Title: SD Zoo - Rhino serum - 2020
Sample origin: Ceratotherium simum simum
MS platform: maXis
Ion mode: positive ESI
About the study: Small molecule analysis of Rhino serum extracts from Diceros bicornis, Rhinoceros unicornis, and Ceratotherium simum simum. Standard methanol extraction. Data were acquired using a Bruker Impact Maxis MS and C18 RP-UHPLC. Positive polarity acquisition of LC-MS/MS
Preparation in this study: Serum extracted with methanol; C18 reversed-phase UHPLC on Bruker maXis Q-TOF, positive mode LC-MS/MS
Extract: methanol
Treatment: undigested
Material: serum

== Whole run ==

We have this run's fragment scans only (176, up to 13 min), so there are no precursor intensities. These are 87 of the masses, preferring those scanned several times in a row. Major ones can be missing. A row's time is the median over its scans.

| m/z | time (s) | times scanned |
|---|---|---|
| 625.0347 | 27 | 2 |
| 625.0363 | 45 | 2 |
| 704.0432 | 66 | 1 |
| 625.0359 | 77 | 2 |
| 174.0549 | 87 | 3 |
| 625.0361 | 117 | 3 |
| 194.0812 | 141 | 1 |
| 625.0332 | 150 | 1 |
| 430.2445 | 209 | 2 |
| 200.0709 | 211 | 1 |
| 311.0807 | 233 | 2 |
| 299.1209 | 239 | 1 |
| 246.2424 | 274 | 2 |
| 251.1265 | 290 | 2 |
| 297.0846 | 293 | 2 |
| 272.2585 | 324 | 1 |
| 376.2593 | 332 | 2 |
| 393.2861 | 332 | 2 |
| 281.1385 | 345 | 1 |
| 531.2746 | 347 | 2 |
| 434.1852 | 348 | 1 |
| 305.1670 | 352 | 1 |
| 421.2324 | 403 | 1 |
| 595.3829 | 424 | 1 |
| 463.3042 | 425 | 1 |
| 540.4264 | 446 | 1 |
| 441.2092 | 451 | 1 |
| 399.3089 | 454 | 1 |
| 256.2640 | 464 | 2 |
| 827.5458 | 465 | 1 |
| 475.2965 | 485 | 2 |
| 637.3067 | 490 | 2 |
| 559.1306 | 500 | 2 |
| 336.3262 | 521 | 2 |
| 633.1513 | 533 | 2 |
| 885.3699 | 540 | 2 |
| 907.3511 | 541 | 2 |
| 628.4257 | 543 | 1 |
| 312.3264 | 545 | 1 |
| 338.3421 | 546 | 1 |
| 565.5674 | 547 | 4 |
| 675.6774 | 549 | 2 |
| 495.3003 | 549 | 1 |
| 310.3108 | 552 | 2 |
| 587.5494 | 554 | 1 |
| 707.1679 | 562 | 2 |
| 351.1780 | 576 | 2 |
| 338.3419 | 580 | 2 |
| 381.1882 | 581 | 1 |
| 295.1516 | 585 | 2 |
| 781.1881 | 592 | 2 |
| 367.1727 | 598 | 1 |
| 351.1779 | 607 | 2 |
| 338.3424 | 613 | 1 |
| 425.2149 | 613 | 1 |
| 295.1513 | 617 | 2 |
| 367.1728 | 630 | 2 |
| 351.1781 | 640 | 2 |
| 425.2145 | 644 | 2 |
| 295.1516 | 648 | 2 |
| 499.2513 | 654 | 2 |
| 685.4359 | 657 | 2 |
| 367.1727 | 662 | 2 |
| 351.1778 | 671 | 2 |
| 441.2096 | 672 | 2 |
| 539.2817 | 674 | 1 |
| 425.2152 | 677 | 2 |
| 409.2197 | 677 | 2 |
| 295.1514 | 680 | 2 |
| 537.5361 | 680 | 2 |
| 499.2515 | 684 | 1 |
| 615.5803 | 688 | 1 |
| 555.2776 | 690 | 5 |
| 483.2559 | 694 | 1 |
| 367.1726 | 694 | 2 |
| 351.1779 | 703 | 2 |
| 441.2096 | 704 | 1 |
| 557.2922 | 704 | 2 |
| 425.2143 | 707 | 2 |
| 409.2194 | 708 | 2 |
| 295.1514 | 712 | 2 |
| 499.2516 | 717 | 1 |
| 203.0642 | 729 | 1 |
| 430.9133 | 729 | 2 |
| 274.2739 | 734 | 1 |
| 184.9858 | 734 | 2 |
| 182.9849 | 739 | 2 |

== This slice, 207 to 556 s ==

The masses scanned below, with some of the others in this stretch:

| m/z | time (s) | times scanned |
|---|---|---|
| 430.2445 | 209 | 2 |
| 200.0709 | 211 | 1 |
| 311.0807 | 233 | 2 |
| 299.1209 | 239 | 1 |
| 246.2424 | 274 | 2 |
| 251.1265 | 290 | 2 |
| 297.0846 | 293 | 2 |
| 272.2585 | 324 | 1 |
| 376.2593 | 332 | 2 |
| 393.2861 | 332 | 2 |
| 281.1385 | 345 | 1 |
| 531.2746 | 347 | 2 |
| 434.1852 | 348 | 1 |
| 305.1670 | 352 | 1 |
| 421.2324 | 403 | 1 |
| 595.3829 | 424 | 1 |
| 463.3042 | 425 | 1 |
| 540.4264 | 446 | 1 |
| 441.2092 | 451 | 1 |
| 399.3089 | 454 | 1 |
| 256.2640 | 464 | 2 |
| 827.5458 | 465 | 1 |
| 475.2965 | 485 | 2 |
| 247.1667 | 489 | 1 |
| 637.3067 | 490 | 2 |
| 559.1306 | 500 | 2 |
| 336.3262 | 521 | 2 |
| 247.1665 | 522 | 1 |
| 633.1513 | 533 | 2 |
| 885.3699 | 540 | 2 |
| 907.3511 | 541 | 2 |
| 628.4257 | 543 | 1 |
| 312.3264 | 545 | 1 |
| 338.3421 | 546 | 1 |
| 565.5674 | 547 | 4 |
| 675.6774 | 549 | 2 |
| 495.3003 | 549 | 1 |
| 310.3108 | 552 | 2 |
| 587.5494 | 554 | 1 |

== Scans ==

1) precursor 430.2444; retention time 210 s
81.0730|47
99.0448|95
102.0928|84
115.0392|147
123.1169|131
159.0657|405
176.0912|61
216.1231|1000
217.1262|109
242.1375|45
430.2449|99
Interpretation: [M+H]+ of C21H35NO8, probably COC(=O)CCC(=O)OCCN1C(C)(C)CC(OC(=O)CCC(=O)OC)CC1(C)C. (p = 0.78).
Structure candidates for C21H35NO8 [M+H]+, most likely first: COC(=O)CCC(=O)OCCN1C(C)(C)CC(OC(=O)CCC(=O)OC)CC1(C)C, p=78%; something else, p=22%
Assigned peaks: m/z 430.2449 C21H36NO8+ precursor; m/z 242.1375 C12H20NO4+ (loss of C9H16O4); m/z 216.1231 C10H18NO4+; m/z 176.0912 C7H14NO4+; m/z 159.0657 C7H11O4+ (*CCOC(=O)CCC(=O)OC); m/z 123.1169 C9H15+; m/z 115.0392 C5H7O3+ (*C(=O)CCC(=O)OC); m/z 99.0448 C5H7O2+

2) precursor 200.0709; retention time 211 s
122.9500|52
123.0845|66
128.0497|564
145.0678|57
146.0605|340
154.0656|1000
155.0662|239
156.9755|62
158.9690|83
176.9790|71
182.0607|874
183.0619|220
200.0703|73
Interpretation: [M+H]+ of C12H9NO2, probably 3-quinolin-2-ylprop-2-enoic acid, O=C(O)C=Cc1ccc2ccccc2n1. (p = 0.73).
Structure candidates for C12H9NO2 [M+H]+, most likely first: 3-quinolin-2-ylprop-2-enoic acid, O=C(O)C=Cc1ccc2ccccc2n1, p=73%; something else, p=27%
Assigned peaks: m/z 200.0703 C12H10NO2+ precursor; m/z 182.0607 C12H8NO+ (loss of H2O); m/z 154.0656 C11H8N+ (loss of CH2O2); m/z 146.0605 C9H8NO+ (loss of C3H2O); m/z 128.0497 C9H6N+ (*c1ccc2ccccc2n1)

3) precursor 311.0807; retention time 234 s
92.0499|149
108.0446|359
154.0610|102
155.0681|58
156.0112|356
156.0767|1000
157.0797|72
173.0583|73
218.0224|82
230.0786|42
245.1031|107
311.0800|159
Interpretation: [M+H]+ of C12H14N4O4S, probably Sulfadimethoxine, COc1cc(NS(=O)(=O)c2ccc(N)cc2)nc(OC)n1. (p = 0.79). Likely class: Benzene and substituted derivatives.
Structure candidates for C12H14N4O4S [M+H]+, most likely first: Sulfadimethoxine, COc1cc(NS(=O)(=O)c2ccc(N)cc2)nc(OC)n1, p=79%; sulphamoprine, COc1cc(OC)nc(NS(=O)(=O)c2ccc(N)cc2)n1, p=9%; Sulfadoxine, COc1ncnc(NS(=O)(=O)c2ccc(N)cc2)c1OC, p=5%; something else, p=7%
Assigned peaks: m/z 311.0800 C12H15N4O4S+ precursor; m/z 245.1031 C12H13N4O2+ (loss of H2O2S); m/z 218.0224 C6H8N3O4S+ (*S(=O)(=O)Nc1cc(OC)nc(OC)n1); m/z 156.0767 C6H10N3O2+ (*Nc1cc(OC)nc(OC)n1); m/z 156.0112 C6H6NO2S+ (*S(=O)(=O)c1ccc(N)cc1); m/z 154.0610 C6H8N3O2+ (*Nc1cc(OC)nc(OC)n1); m/z 108.0446 C6H6NO+; m/z 92.0499 C6H6N+ (*c1ccc(N)cc1)

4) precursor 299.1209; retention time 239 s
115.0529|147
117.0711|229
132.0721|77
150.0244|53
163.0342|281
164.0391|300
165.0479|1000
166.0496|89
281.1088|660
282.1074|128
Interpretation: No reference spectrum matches. Formula candidates: C19H20ClO+, score 0.15. Low-mass fragments fit 117.0711 C9H9+.

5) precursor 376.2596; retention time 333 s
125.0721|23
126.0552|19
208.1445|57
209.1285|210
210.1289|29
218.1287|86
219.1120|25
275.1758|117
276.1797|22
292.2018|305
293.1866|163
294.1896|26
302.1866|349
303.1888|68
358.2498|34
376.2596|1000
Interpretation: [M+H]+ of C21H33N3O3, probably CC(C)(C)C(=O)Nc1cc(NC(=O)C(C)(C)C)cc(NC(=O)C(C)(C)C)c1. (p = 0.71). Likely class: Benzene and substituted derivatives.
Structure candidates for C21H33N3O3 [M+H]+, most likely first: CC(C)(C)C(=O)Nc1cc(NC(=O)C(C)(C)C)cc(NC(=O)C(C)(C)C)c1, p=71%; something else, p=29%
Assigned peaks: m/z 376.2596 C21H34N3O3+ precursor; m/z 358.2498 C21H32N3O2+ (loss of H2O); m/z 302.1866 C17H24N3O2+ (loss of C4H10O); m/z 293.1866 C16H25N2O3+ (loss of C5H9N); m/z 292.2018 C16H26N3O2+ (*Nc1cc(NC(=O)C(C)(C)C)cc(NC(=O)C(C)(C)C)c1); m/z 275.1758 C16H23N2O2+ (*c1cc(NC(=O)C(C)(C)C)cc(NC(=O)C(C)(C)C)c1); m/z 219.1120 C12H15N2O2+ (loss of C9H19NO); m/z 218.1287 C12H16N3O+ (loss of C9H18O2); m/z 209.1285 C11H17N2O2+ (loss of C10H17NO); m/z 208.1445 C11H18N3O+ (loss of C10H16O2); m/z 126.0552 C6H8NO2+; m/z 125.0721 C6H9N2O+

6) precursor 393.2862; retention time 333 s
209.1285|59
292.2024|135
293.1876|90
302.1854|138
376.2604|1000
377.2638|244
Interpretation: Appears at about the same time as scan 5, and together they fit one molecule, C21H33N3O3, as [M+H]+ there and [M+NH4]+ here. Tentatively CC(C)(C)C(=O)Nc1cc(NC(=O)C(C)(C)C)cc(NC(=O)C(C)(C)C)c1 (C21H33N3O3, [M+NH4]+). (p = 0.67). Likely class: Benzene and substituted derivatives.
Structure candidates for C21H33N3O3 [M+NH4]+, most likely first: CC(C)(C)C(=O)Nc1cc(NC(=O)C(C)(C)C)cc(NC(=O)C(C)(C)C)c1, p=67%; N-[3,5-bis(2-methylbutanoylamino)phenyl]-2-methylbutanamide, CCC(C)C(=O)Nc1cc(NC(=O)C(C)CC)cc(NC(=O)C(C)CC)c1, p=5%; something else, p=28%
Assigned peaks: m/z 376.2604 C21H34N3O3+ (loss of NH3); m/z 293.1876 C16H25N2O3+ (loss of C5H12N2); m/z 292.2024 C16H26N3O2+ (loss of C5H11NO); m/z 209.1285 C11H17N2O2+ (loss of C10H20N2O)

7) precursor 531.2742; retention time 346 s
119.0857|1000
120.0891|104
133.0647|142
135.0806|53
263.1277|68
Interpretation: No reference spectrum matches. Formula candidates: C29H40KN4O3+, score 0.59. The first would be C29H40N4O3 as [M+K]+. If C29H40KN4O3+: assigned ions: 135.0806 C9H11O+, 133.0647 C9H9O+, 119.0857 C9H11+.

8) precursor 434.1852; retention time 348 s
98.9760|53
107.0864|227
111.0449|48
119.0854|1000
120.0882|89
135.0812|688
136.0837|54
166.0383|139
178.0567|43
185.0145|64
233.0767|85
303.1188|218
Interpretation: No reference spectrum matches. No confident formula. Low-mass fragments fit 135.0812 C9H11O+, 119.0854 C9H11+, 107.0864 C8H11+.

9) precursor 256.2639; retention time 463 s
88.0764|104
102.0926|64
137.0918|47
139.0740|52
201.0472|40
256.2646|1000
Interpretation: C16H34NO+; most likely C16H33NO as [M+H]+. No structure assigned. (p = 0.88).
Structure candidates for C16H33NO [M+H]+, most likely first: Palmitamide, CCCCCCCCCCCCCCCC(N)=O, p=34%; N-tetradecylacetamide, CCCCCCCCCCCCCCNC(C)=O, p=6%; N-(12-methyltridecyl)acetamide, CC(=O)NCCCCCCCCCCCC(C)C, p=5%; something else, p=55%
Assigned peaks: m/z 256.2646 C16H34NO+ precursor; m/z 102.0926 C5H12NO+ (loss of C11H22); m/z 88.0764 C4H10NO+ (loss of C12H24)

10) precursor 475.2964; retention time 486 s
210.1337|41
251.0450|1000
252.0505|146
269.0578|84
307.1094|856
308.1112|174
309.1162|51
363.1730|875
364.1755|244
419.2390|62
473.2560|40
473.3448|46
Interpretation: C28H44O4P+; most likely C28H43O4P as [M+H]+. No structure assigned. This scan alone may not settle the call. (p = 0.82).
Structure candidates for C28H43O4P [M+H]+, most likely first: bis(2,4-ditert-butylphenyl) hydrogen phosphate, CC(C)(C)c1ccc(OP(=O)(O)Oc2ccc(C(C)(C)C)cc2C(C)(C)C)c(C(C)(C)C)c1, p=36%; bis(2,6-ditert-butylphenyl) hydrogen phosphate, CC(C)(C)c1cccc(C(C)(C)C)c1OP(=O)(O)Oc1c(C(C)(C)C)cccc1C(C)(C)C, p=5%; bis(4-tert-butylphenyl) 2-ethylhexyl phosphate, CCCCC(CC)COP(=O)(Oc1ccc(C(C)(C)C)cc1)Oc1ccc(C(C)(C)C)cc1, p=3%; CC(C)(C)CC(C)(C)c1ccc(OP(=O)(O)Oc2ccc(C(C)(C)CC(C)(C)C)cc2)cc1, p=3%; something else, p=53%
Assigned peaks: m/z 363.1730 C20H28O4P+ (loss of C8H16); m/z 307.1094 C16H20O4P+ (loss of C12H24)

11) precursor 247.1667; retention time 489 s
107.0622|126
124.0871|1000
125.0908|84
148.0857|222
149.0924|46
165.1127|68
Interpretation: Ion formula probably C12H19N6+. The call may need more than this one scan. (p = 0.63).
Assigned peaks: m/z 165.1127 C8H13N4+ (loss of C4H6N2); m/z 124.0871 C6H10N3+ (loss of C6H9N3)

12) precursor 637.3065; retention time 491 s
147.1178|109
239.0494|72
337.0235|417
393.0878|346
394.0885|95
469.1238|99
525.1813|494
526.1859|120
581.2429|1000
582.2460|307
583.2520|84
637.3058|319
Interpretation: Ion formula probably C33H51O8P2+. (p = 0.58).
Structure candidates for C33H50O8P2 [M+H]+, most likely first: CC(C)(C)c1ccc(OP2(=O)OCC3(CO2)COP(=O)(Oc2ccc(C(C)(C)C)cc2C(C)(C)C)OC3)c(C(C)(C)C)c1, p=47%; something else, p=53%
Assigned peaks: m/z 637.3058 C33H51O8P2+ precursor; m/z 581.2429 C29H43O8P2+ (loss of C4H8); m/z 525.1813 C25H35O8P2+ (loss of C8H16); m/z 393.0878 C15H23O8P2+; m/z 337.0235 C11H15O8P2+; m/z 147.1178 C11H15+

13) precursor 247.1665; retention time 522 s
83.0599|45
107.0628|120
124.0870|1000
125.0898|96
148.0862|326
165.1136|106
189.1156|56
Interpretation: Ion formula probably C12H19N6+. (p = 0.74).
Assigned peaks: m/z 165.1136 C8H13N4+ (loss of C4H6N2); m/z 148.0862 C8H10N3+ (loss of C4H9N3); m/z 124.0870 C6H10N3+ (loss of C6H9N3); m/z 83.0599 C4H7N2+ (loss of C8H12N4)

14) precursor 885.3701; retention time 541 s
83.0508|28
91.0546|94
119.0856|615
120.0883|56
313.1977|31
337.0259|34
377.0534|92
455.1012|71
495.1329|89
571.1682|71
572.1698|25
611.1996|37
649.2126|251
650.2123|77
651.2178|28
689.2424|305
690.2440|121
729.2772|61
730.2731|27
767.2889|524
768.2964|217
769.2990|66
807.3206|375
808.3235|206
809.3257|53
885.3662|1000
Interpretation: Tentatively CC(C)(c1ccccc1)c1ccc(OP2(=O)OCC3(CO2)COP(=O)(Oc2ccc(C(C)(C)c4ccccc4)cc2C(C)(C)c2ccccc2)OC3)c(C(C)(C)c2ccccc2)c1 (C53H58O8P2, [M+H]+). (p = 0.55).
Structure candidates for C53H58O8P2 [M+H]+, most likely first: CC(C)(c1ccccc1)c1ccc(OP2(=O)OCC3(CO2)COP(=O)(Oc2ccc(C(C)(C)c4ccccc4)cc2C(C)(C)c2ccccc2)OC3)c(C(C)(C)c2ccccc2)c1, p=55%; something else, p=45%
Assigned peaks: m/z 885.3662 C53H59O8P2+ precursor; m/z 807.3206 C47H53O8P2+ (loss of C6H6); m/z 729.2772 C41H47O8P2+ (loss of C12H12); m/z 650.2123 C42H36O3P2+•; m/z 119.0856 C9H11+; m/z 91.0546 C7H7+

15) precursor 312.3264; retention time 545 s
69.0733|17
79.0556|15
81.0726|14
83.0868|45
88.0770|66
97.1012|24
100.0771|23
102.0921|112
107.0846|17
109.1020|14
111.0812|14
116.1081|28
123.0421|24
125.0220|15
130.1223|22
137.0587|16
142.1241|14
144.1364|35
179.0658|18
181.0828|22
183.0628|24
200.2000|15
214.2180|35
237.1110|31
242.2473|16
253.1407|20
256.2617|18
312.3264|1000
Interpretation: C20H42NO+; most likely C20H41NO as [M+H]+. No structure assigned.

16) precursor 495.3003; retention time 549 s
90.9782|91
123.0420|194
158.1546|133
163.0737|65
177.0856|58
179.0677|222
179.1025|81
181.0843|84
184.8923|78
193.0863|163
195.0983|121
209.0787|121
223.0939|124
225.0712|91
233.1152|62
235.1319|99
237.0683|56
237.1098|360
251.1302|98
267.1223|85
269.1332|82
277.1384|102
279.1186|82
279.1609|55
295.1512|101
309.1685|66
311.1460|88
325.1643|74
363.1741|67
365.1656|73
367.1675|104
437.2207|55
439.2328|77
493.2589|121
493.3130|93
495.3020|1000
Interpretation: Ion formula C29H45NaO3P+; adduct and structure open. This ion alone may not settle the call.

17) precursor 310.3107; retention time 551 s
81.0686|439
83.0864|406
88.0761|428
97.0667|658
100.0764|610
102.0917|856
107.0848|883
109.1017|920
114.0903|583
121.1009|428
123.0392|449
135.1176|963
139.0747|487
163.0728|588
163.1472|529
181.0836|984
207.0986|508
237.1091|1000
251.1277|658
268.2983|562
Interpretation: Ion formula probably C20H40NO+. Possibly formed in the source.

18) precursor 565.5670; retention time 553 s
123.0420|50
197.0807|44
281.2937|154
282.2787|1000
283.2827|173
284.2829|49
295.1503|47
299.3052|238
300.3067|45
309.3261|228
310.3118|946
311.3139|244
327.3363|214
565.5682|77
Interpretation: [M+H]+ of C36H72N2O2; probably N-[2-(hexadecanoylamino)ethyl]octadecanamide, CCCCCCCCCCCCCCCCCC(=O)NCCNC(=O)CCCCCCCCCCCCCCC or a near isomer. (p = 0.72).
Assigned peaks: m/z 565.5682 C36H73N2O2+ precursor; m/z 327.3363 C20H43N2O+; m/z 310.3118 C20H40NO+; m/z 309.3261 C20H41N2+; m/z 299.3052 C18H39N2O+; m/z 282.2787 C18H36NO+; m/z 281.2937 C18H37N2+

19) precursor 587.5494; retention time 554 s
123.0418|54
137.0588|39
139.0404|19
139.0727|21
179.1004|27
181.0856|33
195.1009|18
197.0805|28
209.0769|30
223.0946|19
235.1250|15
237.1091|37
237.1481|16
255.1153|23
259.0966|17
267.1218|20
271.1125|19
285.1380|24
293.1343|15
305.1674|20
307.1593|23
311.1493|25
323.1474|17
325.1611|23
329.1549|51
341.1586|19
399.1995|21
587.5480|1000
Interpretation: Ion formula C36H72N2NaO2+; adduct and structure open. This ion alone may not settle the call.

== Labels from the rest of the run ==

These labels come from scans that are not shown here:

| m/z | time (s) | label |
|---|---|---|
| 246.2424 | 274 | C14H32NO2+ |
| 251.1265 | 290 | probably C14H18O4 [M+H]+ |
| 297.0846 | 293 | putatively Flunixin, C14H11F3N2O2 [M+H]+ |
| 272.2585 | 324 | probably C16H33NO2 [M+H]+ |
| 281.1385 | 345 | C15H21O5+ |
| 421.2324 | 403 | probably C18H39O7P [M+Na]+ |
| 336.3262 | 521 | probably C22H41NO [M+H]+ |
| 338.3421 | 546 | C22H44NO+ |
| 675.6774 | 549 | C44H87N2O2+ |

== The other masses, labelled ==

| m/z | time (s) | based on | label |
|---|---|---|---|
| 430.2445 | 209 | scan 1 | likely COC(=O)CCC(=O)OCCN1C(C)(C)CC(OC(=O)CCC(=O)OC)CC1(C)C, C21H35NO8 [M+H]+, usually a lab contaminant |
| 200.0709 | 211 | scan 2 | likely 3-quinolin-2-ylprop-2-enoic acid, C12H9NO2 [M+H]+ |
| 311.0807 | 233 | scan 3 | likely Sulfadimethoxine, C12H14N4O4S [M+H]+, often an added standard |
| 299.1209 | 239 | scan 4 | not assigned |
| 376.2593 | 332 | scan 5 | likely CC(C)(C)C(=O)Nc1cc(NC(=O)C(C)(C)C)cc(NC(=O)C(C)(C)C)c1, C21H33N3O3 [M+H]+, usually a lab contaminant |
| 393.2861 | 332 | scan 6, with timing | probably [M+NH4]+ of the molecule that gives 376.2593 (C21H33N3O3), usually a lab contaminant |
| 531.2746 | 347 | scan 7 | not assigned |
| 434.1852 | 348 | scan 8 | not assigned |
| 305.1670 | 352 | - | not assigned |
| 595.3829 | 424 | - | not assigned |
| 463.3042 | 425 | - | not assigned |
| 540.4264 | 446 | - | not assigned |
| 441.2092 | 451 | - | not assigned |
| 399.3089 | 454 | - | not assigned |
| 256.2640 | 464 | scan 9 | probably C16H33NO [M+H]+ |
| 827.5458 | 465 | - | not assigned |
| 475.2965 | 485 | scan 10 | probably C28H43O4P [M+H]+ |
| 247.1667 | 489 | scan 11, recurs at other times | tentatively C12H19N6+ (perhaps background, or a peak's tail) |
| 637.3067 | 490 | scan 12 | tentatively C33H51O8P2+ |
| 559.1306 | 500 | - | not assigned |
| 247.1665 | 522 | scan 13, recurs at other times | tentatively C12H19N6+ (perhaps background, or a peak's tail) |
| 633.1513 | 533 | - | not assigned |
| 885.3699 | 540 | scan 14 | tentatively CC(C)(c1ccccc1)c1ccc(OP2(=O)OCC3(CO2)COP(=O)(Oc2ccc(C(C)(C)c4ccccc4)cc2C(C)(C)c2ccccc2)OC3)c(C(C)(C)c2ccccc2)c1, C53H58O8P2 [M+H]+, usually a lab contaminant |
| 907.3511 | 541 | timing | probably [M+Na]+ of the molecule that gives 885.3699 (C53H58O8P2), usually a lab contaminant |
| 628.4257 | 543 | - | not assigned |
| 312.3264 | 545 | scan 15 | probably C20H41NO [M+H]+ |
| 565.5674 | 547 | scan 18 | likely N-[2-(hexadecanoylamino)ethyl]octadecanamide or an isomer, C36H72N2O2 [M+H]+, usually a lab contaminant |
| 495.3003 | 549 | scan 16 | probably C29H45NaO3P+ |
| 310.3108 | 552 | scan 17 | tentatively C20H40NO+ |
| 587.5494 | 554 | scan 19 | probably C36H72N2NaO2+ |

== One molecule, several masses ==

- At 332 s, 2 masses probably come from one molecule, likely CC(C)(C)C(=O)Nc1cc(NC(=O)C(C)(C)C)cc(NC(=O)C(C)(C)C)c1 (C21H33N3O3), usually a lab contaminant: 376.2593 [M+H]+ and 393.2861 [M+NH4]+.
- At 540 s, 2 masses probably come from one molecule, tentatively CC(C)(c1ccccc1)c1ccc(OP2(=O)OCC3(CO2)COP(=O)(Oc2ccc(C(C)(C)c4ccccc4)cc2C(C)(C)c2ccccc2)OC3)c(C(C)(C)c2ccccc2)c1 (C53H58O8P2), usually a lab contaminant: 885.3699 [M+H]+ and 907.3511 [M+Na]+.